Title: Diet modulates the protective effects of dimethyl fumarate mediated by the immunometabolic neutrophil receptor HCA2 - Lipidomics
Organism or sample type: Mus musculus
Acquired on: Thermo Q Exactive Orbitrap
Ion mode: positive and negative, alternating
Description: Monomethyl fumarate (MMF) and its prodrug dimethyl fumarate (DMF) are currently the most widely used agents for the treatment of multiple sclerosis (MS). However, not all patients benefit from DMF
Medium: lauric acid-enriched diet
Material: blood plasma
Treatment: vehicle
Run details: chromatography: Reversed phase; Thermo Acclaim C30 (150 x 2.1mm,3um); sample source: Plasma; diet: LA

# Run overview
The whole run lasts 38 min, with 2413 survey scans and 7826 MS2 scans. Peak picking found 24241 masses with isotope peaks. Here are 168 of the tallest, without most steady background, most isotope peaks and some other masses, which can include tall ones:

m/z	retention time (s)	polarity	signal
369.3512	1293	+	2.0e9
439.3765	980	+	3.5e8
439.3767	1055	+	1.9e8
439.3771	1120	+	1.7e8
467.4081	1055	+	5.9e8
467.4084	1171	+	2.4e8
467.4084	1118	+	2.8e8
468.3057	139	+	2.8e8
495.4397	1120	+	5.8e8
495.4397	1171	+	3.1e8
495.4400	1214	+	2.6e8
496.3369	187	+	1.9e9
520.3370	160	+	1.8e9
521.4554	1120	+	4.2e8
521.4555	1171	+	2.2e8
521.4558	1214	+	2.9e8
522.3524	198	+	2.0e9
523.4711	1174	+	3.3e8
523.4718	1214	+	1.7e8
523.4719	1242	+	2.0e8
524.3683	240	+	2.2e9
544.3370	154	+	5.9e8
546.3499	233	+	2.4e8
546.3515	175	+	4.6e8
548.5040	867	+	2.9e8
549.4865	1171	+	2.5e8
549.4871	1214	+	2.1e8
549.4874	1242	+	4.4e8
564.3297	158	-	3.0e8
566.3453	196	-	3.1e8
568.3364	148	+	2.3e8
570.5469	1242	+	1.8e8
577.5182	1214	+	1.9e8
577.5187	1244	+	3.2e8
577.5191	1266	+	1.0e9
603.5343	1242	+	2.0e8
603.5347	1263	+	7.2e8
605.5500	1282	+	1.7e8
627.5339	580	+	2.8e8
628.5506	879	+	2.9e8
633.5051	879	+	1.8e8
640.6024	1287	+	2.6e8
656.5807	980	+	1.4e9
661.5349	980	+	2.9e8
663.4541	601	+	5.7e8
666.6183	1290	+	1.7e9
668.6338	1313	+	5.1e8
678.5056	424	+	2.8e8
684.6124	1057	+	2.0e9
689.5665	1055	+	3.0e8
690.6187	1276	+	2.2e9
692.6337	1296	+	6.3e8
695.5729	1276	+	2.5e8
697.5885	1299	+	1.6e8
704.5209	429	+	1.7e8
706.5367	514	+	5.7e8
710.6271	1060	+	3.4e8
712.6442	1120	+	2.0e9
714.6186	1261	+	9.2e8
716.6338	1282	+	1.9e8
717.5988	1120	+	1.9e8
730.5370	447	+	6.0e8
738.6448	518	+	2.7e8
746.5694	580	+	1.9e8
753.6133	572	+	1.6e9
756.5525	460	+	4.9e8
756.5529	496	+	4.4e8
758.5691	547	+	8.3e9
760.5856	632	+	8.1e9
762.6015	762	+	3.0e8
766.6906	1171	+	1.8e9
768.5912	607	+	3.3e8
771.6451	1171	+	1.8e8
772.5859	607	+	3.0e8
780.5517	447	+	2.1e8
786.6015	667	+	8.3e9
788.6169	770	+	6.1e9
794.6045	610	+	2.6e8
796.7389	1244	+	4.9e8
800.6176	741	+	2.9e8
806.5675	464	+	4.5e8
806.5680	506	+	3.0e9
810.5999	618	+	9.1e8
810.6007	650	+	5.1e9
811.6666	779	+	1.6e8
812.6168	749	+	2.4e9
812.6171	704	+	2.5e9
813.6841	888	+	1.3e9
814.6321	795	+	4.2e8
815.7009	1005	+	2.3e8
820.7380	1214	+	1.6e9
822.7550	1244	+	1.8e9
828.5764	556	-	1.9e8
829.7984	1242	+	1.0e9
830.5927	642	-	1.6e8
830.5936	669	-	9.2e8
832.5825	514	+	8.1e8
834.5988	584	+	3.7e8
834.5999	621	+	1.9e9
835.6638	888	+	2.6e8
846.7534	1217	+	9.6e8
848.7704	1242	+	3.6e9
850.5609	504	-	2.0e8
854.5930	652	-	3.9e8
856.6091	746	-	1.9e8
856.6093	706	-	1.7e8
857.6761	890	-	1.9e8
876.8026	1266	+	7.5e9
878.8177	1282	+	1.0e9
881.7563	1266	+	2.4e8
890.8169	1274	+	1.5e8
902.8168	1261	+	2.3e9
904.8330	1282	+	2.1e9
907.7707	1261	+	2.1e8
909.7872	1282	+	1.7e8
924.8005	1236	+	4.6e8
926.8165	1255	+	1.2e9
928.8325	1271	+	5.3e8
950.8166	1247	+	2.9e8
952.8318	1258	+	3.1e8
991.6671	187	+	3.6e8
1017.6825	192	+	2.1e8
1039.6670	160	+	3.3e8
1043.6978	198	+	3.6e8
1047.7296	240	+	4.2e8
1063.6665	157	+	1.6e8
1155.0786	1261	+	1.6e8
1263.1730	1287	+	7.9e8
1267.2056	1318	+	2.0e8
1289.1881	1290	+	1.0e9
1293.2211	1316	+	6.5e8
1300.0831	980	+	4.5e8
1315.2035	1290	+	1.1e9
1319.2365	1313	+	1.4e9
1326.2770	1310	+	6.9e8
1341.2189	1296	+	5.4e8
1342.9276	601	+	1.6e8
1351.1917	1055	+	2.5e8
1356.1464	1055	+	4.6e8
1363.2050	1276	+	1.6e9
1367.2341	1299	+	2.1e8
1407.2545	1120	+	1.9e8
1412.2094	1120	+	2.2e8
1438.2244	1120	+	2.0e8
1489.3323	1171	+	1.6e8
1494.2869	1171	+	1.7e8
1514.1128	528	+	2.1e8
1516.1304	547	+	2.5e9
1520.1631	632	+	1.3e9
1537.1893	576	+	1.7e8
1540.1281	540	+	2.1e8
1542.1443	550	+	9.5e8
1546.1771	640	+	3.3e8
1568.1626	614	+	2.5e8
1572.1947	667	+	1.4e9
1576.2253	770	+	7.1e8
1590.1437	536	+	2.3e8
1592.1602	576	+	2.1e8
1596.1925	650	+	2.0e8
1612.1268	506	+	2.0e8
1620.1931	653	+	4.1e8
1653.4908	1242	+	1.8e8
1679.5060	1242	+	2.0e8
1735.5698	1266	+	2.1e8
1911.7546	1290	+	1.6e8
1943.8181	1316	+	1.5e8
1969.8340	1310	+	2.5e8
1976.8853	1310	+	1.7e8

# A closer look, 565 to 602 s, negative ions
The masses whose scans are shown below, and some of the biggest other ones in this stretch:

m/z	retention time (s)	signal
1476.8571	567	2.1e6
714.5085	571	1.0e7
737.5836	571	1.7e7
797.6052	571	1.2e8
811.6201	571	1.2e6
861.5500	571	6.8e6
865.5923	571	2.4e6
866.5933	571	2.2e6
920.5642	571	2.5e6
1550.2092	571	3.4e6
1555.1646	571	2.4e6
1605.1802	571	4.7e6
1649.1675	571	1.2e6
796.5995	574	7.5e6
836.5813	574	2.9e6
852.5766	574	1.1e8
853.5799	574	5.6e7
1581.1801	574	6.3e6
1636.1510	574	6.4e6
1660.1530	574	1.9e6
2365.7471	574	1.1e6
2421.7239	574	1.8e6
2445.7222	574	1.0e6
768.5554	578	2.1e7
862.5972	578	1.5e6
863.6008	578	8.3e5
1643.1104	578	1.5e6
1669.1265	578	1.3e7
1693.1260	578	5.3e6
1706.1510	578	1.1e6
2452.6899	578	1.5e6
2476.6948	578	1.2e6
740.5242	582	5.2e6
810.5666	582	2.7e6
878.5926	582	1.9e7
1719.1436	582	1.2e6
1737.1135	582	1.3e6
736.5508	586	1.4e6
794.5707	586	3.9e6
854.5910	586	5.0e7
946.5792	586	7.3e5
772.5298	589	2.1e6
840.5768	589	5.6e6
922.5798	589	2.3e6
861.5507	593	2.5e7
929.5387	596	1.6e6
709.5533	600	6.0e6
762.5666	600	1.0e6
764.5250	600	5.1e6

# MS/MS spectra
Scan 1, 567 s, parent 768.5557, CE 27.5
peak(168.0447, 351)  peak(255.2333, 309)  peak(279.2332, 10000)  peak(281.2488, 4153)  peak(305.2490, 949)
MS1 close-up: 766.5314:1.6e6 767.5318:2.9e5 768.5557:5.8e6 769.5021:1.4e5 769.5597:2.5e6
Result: C43H79NO8P-; most likely C43H80NO8P as [M-H]-. No structure assigned. Class: Glycerophospholipids.
Possible structures for C43H80NO8P [M-H]- (probability):
  PE-NMe2(18:2(9Z,12Z)/18:1(9Z)), CCCCCC=CCC=CCCCCCCCC(=O)OCC(COP(=O)(O)OCCN(C)C)OC(=O)CCCCCCCC=CCCCCCCCC (14%)
  PE-NMe2(18:1(9Z)/18:2(9Z,12Z)), CCCCCC=CCC=CCCCCCCCC(=O)OC(COC(=O)CCCCCCCC=CCCCCCCCC)COP(=O)(O)OCCN(C)C (3%)
  something else (83%)
Fragment ions:
  279.2332: C18H31O2-
  281.2488: C18H33O2-
  305.2490: C20H33O2-

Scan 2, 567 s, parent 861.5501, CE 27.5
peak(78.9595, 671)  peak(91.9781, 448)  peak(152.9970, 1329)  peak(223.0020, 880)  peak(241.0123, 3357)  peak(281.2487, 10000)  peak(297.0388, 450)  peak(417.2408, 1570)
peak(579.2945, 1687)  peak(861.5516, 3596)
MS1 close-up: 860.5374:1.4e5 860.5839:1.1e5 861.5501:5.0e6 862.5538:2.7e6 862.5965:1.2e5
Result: Level 3: PI 18:1_18:1 | C45H83O13P | [M-H]-.
Fragment ions:
  78.9595: O3P-
  152.9970: C3H6O5P-
  223.0020: C6H8O7P-
  241.0123: C6H10O8P-
  281.2487: C18H33O2-
  297.0388: C9H14O9P-
  417.2408: C21H38O6P-
  579.2945: C27H48O11P-
  861.5516: C45H82O13P- precursor

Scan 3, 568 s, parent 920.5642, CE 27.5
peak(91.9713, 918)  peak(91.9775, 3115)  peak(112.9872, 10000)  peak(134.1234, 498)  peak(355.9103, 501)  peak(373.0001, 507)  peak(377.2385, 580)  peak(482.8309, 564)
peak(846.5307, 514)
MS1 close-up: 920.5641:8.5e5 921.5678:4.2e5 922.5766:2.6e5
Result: Ion formula C48H84NNaO12P-; adduct and structure open. This ion alone may not settle the call.

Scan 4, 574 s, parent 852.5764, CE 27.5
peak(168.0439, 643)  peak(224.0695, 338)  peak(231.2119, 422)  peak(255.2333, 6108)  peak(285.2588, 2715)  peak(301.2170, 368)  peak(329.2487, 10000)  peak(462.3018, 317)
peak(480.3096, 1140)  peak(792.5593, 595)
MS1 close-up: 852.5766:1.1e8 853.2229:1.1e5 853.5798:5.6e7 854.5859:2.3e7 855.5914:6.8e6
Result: PC 16:0_22:5, C46H82NO8P, [M+HCOO]-; phosphatidylcholine by its class-specific fragments.
Fragment ions:
  168.0439: C4H11NO4P-
  231.2119: C17H27-
  255.2333: C16H31O2-
  285.2588: C21H33-
  329.2487: C22H33O2-
  480.3096: C23H47NO7P-
  792.5593: C45H79NO8P- (C2H4O2 lost)

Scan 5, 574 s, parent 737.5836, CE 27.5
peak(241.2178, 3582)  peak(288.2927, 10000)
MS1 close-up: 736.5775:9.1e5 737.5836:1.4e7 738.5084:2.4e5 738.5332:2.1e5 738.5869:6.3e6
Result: Candidate ion formulas, none certain: C39H82N2O8P- 0.22. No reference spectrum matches.

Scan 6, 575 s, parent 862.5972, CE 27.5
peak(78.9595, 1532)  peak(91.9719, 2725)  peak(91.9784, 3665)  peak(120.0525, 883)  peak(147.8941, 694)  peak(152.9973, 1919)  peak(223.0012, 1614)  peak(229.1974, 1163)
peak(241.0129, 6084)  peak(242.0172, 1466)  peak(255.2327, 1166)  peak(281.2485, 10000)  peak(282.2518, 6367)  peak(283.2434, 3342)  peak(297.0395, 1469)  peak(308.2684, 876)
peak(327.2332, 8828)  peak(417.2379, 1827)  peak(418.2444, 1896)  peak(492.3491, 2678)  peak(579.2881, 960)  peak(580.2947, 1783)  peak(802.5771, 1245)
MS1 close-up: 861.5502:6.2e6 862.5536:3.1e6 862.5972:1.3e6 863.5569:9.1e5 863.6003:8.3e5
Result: Likely the lipid PC O-40:7 (C48H84NO7P, [M+HCOO]-). The spectrum may be mixed.
Fragment ions:
  78.9595: O3P-
  152.9973: C3H6O5P-
  223.0012: C6H8O7P-
  229.1974: C17H25-
  241.0129: C6H10O8P-
  255.2327: C16H31O2-
  281.2485: C18H33O2-
  283.2434: C21H31-
  802.5771: C47H81NO7P- (C2H4O2 lost)

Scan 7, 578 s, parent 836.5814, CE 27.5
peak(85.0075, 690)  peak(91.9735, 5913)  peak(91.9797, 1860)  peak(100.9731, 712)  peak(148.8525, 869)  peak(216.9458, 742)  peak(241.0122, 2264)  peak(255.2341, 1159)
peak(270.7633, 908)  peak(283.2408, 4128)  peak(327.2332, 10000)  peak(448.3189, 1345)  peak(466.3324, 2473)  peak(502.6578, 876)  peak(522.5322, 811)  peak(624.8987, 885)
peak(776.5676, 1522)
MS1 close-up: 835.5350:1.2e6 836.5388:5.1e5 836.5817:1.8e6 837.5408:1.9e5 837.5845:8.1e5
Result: Likely the lipid PC O-38:6 (C46H82NO7P, [M+HCOO]-).
Fragment ions:
  85.0075: H6O3P-
  241.0122: C6H10O8P-
  255.2341: C16H31O2-

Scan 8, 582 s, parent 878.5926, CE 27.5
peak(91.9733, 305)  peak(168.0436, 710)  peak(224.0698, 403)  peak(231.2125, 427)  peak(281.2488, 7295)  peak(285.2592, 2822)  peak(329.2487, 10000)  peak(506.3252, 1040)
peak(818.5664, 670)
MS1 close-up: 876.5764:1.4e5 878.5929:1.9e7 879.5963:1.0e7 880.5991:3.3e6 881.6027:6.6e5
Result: The fragments point to phosphatidylcholine: PC 18:1_22:5, C48H84NO8P, [M+HCOO]-.
Fragment ions:
  168.0436: C4H11NO4P-
  224.0698: C7H15NO5P-
  231.2125: C17H27-
  281.2488: C18H33O2-
  285.2592: C21H33-
  329.2487: C22H33O2-
  506.3252: C25H49NO7P-
  818.5664: C47H81NO8P- (C2H4O2 lost)

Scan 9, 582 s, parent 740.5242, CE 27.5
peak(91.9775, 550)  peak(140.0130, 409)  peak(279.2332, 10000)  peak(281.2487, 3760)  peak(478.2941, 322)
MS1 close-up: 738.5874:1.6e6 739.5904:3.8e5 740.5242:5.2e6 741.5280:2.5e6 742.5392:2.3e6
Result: [M-H]- of PE 18:1_18:2, C41H76NO8P (rule-based lipid annotation).
Fragment ions:
  140.0130: C2H7NO4P-
  279.2332: C18H31O2-
  281.2487: C18H33O2-

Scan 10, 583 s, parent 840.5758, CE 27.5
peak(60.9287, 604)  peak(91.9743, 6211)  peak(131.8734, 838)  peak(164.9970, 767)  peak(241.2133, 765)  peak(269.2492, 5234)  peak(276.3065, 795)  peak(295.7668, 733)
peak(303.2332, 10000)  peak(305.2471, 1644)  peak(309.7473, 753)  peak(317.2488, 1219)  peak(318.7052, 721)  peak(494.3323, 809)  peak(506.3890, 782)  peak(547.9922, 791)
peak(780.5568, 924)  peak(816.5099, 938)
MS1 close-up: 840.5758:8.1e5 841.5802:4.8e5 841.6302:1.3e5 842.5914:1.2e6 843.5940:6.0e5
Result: phosphatidylcholine; PC 17:0_20:4; C45H82NO8P; [M+HCOO]-.
Fragment ions:
  164.9970: C4H6O5P-
  269.2492: C17H33O2-
  303.2332: C20H31O2-
  305.2471: C20H33O2-
  317.2488: C21H33O2-
  506.3890: C30H52NO5-
  780.5568: C44H79NO8P- (C2H4O2 lost)

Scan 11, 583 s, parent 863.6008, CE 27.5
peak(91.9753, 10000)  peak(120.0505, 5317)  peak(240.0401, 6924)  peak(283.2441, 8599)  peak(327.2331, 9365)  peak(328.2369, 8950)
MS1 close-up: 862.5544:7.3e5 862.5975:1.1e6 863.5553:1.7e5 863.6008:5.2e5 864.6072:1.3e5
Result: Likely the lipid PC O-40:7 (C48H84NO7P, [M+HCOO]-). The selected precursor is its M+1 isotope peak.

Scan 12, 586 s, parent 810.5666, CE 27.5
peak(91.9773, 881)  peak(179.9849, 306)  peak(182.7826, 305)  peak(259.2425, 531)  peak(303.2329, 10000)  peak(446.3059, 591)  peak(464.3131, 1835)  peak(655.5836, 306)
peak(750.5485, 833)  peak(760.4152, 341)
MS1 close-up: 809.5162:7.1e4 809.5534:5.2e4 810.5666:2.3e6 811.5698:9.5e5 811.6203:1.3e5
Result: A weak lead: PC O-36:5, C44H80NO7P, [M+HCOO]-.
Fragment ions:
  259.2425: C19H31-
  303.2329: C20H31O2-
  446.3059: C23H45NO5P-
  464.3131: C23H47NO6P-
  750.5485: C43H77NO7P- (C2H4O2 lost)

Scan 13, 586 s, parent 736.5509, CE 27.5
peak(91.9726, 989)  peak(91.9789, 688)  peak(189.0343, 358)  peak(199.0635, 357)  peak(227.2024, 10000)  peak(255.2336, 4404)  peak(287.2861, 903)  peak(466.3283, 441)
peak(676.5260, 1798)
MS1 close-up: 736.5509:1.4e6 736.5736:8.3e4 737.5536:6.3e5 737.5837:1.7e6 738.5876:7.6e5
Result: Likely the lipid PC O-30:0 (C38H78NO7P, [M+HCOO]-).
Fragment ions:
  227.2024: C14H27O2-
  255.2336: C16H31O2-
  466.3283: C23H49NO6P-
  676.5260: C37H75NO7P- (C2H4O2 lost)

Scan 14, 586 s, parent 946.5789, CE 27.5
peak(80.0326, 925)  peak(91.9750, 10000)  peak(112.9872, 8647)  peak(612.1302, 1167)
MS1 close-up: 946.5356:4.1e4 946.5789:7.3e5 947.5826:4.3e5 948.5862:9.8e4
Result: Comes out with scan 8, and together they fit one molecule, C48H84NO8P, as [M+HCOO]- there and [M+HCOO+HCOONa]- here. That would make the ion C50H86NNaO12P-.

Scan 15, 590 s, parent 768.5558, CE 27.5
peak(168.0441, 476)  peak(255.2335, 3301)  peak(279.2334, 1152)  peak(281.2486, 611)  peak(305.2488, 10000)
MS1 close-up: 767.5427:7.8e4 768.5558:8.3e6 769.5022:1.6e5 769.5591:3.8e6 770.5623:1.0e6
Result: C43H79NO8P-; most likely C43H80NO8P as [M-H]-. No structure assigned. Class: Glycerophospholipids.
Possible structures for C43H80NO8P [M-H]- (probability):
  PE-NMe2(16:0/20:3(5Z,8Z,11Z)), CCCCCCCCC=CCC=CCC=CCCCC(=O)OC(COC(=O)CCCCCCCCCCCCCCC)COP(=O)(O)OCCN(C)C (28%)
  PE-NMe2(20:3(8Z,11Z,14Z)/16:0), CCCCCC=CCC=CCC=CCCCCCCC(=O)OCC(COP(=O)(O)OCCN(C)C)OC(=O)CCCCCCCCCCCCCCC (12%)
  PE-NMe2(18:3(6Z,9Z,12Z)/18:0), CCCCCC=CCC=CCC=CCCCCC(=O)OCC(COP(=O)(O)OCCN(C)C)OC(=O)CCCCCCCCCCCCCCCCC (4%)
  something else (56%)
Fragment ions:
  168.0441: C4H11NO4P-
  255.2335: C16H31O2-
  279.2334: C18H31O2-
  281.2486: C18H33O2-
  305.2488: C20H33O2-

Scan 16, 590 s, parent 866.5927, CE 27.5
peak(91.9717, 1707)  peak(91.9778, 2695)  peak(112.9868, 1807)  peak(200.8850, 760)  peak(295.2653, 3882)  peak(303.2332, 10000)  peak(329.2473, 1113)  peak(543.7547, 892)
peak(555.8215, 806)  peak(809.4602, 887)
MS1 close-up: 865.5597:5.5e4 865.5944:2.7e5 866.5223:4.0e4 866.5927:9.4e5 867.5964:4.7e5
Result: Ion formula probably C48H85NO10P-. Class: Glycerophospholipids. A better scan would help confirm this.
Fragment ions:
  295.2653: C19H35O2-
  303.2332: C20H31O2-
  329.2473: C22H33O2-

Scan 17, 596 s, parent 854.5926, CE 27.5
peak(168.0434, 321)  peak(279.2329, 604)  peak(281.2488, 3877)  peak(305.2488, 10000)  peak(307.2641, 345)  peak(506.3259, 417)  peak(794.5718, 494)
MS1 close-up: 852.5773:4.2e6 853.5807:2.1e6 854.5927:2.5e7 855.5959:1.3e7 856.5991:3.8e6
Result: The fragments point to phosphatidylcholine: PC 18:1_20:3, C46H84NO8P, [M+HCOO]-.
Fragment ions:
  279.2329: C18H31O2-
  281.2488: C18H33O2-
  305.2488: C20H33O2-
  506.3259: C25H49NO7P-
  794.5718: C45H81NO8P- (C2H4O2 lost)

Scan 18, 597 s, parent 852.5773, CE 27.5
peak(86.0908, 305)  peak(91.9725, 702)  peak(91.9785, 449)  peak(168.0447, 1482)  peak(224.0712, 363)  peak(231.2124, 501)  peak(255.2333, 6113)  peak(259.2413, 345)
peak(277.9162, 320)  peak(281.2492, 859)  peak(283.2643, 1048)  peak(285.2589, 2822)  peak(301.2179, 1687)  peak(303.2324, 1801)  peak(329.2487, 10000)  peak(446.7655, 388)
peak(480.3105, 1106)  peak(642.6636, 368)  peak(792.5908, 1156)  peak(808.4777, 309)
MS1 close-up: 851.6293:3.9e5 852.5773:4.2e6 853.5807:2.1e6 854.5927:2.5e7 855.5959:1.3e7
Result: A weak lead: PC 38:5, C46H82NO8P, [M+HCOO]-.
Fragment ions:
  231.2124: C17H27-
  255.2333: C16H31O2-
  281.2492: C18H33O2-
  283.2643: C18H35O2-
  285.2589: C21H33-
  301.2179: C20H29O2-
  303.2324: C20H31O2-
  329.2487: C22H33O2-
  480.3105: C23H47NO7P-

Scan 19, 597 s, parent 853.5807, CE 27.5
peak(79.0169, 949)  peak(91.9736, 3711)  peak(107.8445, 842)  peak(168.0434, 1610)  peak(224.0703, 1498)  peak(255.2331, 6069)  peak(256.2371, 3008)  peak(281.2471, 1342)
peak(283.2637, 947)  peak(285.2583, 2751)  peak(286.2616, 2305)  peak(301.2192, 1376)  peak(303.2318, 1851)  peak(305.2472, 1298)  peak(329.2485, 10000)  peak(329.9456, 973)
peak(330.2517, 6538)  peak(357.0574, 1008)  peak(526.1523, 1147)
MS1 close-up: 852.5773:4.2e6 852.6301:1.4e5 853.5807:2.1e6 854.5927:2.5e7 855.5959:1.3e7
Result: A weak lead: PC 38:5, C46H82NO8P, [M+HCOO]-. The selected precursor is its M+1 isotope peak.

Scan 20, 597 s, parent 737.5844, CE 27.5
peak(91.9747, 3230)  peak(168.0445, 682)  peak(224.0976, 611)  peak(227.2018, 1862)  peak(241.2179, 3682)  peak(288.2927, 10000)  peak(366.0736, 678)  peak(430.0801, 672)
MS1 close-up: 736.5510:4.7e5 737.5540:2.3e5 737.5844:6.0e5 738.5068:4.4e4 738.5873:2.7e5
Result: Candidate ion formulas, none certain: C39H81N2O10- 0.10; C39H82N2O8P- 0.09. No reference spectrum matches.

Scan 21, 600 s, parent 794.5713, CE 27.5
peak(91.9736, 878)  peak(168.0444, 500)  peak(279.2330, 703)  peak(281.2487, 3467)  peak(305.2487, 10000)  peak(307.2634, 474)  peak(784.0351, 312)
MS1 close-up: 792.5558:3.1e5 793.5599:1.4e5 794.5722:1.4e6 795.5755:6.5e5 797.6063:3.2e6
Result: This mass peaks at the same time as that of scan 10, and together they fit one molecule, C45H82NO8P, as [M+HCOO]- there and [M-H]- here. The ion is then C45H81NO8P-.
Possible structures for C45H82NO8P [M-H]- (probability):
  PE-NMe2(20:3(5Z,8Z,11Z)/18:1(11Z)), CCCCCCC=CCCCCCCCCCC(=O)OC(COC(=O)CCCC=CCC=CCC=CCCCCCCCC)COP(=O)(O)OCCN(C)C (20%)
  PE-NMe2(18:1(11Z)/20:3(8Z,11Z,14Z)), CCCCCC=CCC=CCC=CCCCCCCC(=O)OC(COC(=O)CCCCCCCCCC=CCCCCCC)COP(=O)(O)OCCN(C)C (16%)
  something else (64%)
Fragment ions:
  168.0444: C4H11NO4P-
  279.2330: C18H31O2-
  281.2487: C18H33O2-
  305.2487: C20H33O2-
  307.2634: C20H35O2-

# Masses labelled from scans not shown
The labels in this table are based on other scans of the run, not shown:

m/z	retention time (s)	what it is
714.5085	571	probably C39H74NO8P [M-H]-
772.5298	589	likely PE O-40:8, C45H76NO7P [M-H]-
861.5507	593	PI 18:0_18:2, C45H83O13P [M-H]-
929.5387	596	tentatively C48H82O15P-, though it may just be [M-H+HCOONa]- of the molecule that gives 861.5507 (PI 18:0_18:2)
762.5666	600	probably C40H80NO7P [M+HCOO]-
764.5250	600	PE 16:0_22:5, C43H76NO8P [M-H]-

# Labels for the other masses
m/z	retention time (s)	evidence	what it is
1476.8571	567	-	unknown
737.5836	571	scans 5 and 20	unknown
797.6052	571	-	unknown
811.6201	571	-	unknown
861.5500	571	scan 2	PI 18:1_18:1, C45H83O13P [M-H]-
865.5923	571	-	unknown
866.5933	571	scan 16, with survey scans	probably an isotope peak of 865.5923, and not the ion that its scan alone suggests
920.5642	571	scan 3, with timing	probably [M+HCOO+HCOONa]- of the molecule that gives 852.5766 (PC 16:0_22:5)
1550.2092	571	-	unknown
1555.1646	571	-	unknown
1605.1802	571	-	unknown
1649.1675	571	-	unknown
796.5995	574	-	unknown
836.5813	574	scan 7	likely PC O-38:6, C46H82NO7P [M+HCOO]-
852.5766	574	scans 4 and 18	PC 16:0_22:5, C46H82NO8P [M+HCOO]-
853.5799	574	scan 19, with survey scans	probably an isotope peak of 852.5766
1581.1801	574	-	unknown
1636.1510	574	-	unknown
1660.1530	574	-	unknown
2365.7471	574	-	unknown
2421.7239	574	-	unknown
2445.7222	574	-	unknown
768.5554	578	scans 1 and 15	probably C43H80NO8P [M-H]-
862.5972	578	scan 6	likely PC O-40:7, C48H84NO7P [M+HCOO]- (the spectrum may be mixed)
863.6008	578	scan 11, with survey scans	probably an isotope peak of 862.5972
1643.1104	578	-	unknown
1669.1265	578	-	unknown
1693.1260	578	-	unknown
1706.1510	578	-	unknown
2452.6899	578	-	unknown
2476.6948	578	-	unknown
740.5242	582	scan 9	PE 18:1_18:2, C41H76NO8P [M-H]-
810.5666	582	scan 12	tentatively PC O-36:5, C44H80NO7P [M+HCOO]-
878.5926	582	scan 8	PC 18:1_22:5, C48H84NO8P [M+HCOO]-
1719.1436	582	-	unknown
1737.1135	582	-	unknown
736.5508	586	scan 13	likely PC O-30:0, C38H78NO7P [M+HCOO]-
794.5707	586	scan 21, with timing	probably [M-H]- of the molecule that gives 840.5768 (PC 17:0_20:4)
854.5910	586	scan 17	PC 18:1_20:3, C46H84NO8P [M+HCOO]-
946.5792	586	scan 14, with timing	probably [M+HCOO+HCOONa]- of the molecule that gives 878.5926 (PC 18:1_22:5)
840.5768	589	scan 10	PC 17:0_20:4, C45H82NO8P [M+HCOO]-
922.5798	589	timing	probably [M+HCOO+HCOONa]- of the molecule that gives 854.5910 (PC 18:1_20:3)
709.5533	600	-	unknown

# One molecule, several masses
- At 574 s, 2 masses probably come from one molecule, PC 16:0_22:5 (C46H82NO8P): 852.5766 [M+HCOO]- and 920.5642 [M+HCOO+HCOONa]-.
- At 582 s, 2 masses probably come from one molecule, PC 18:1_22:5 (C48H84NO8P): 878.5926 [M+HCOO]- and 946.5792 [M+HCOO+HCOONa]-.
- At 586 s, 2 masses probably come from one molecule, PC 18:1_20:3 (C46H84NO8P): 854.5910 [M+HCOO]- and 922.5798 [M+HCOO+HCOONa]-.
- At 589 s, 2 masses probably come from one molecule, PC 17:0_20:4 (C45H82NO8P): 840.5768 [M+HCOO]- and 794.5707 [M-H]-.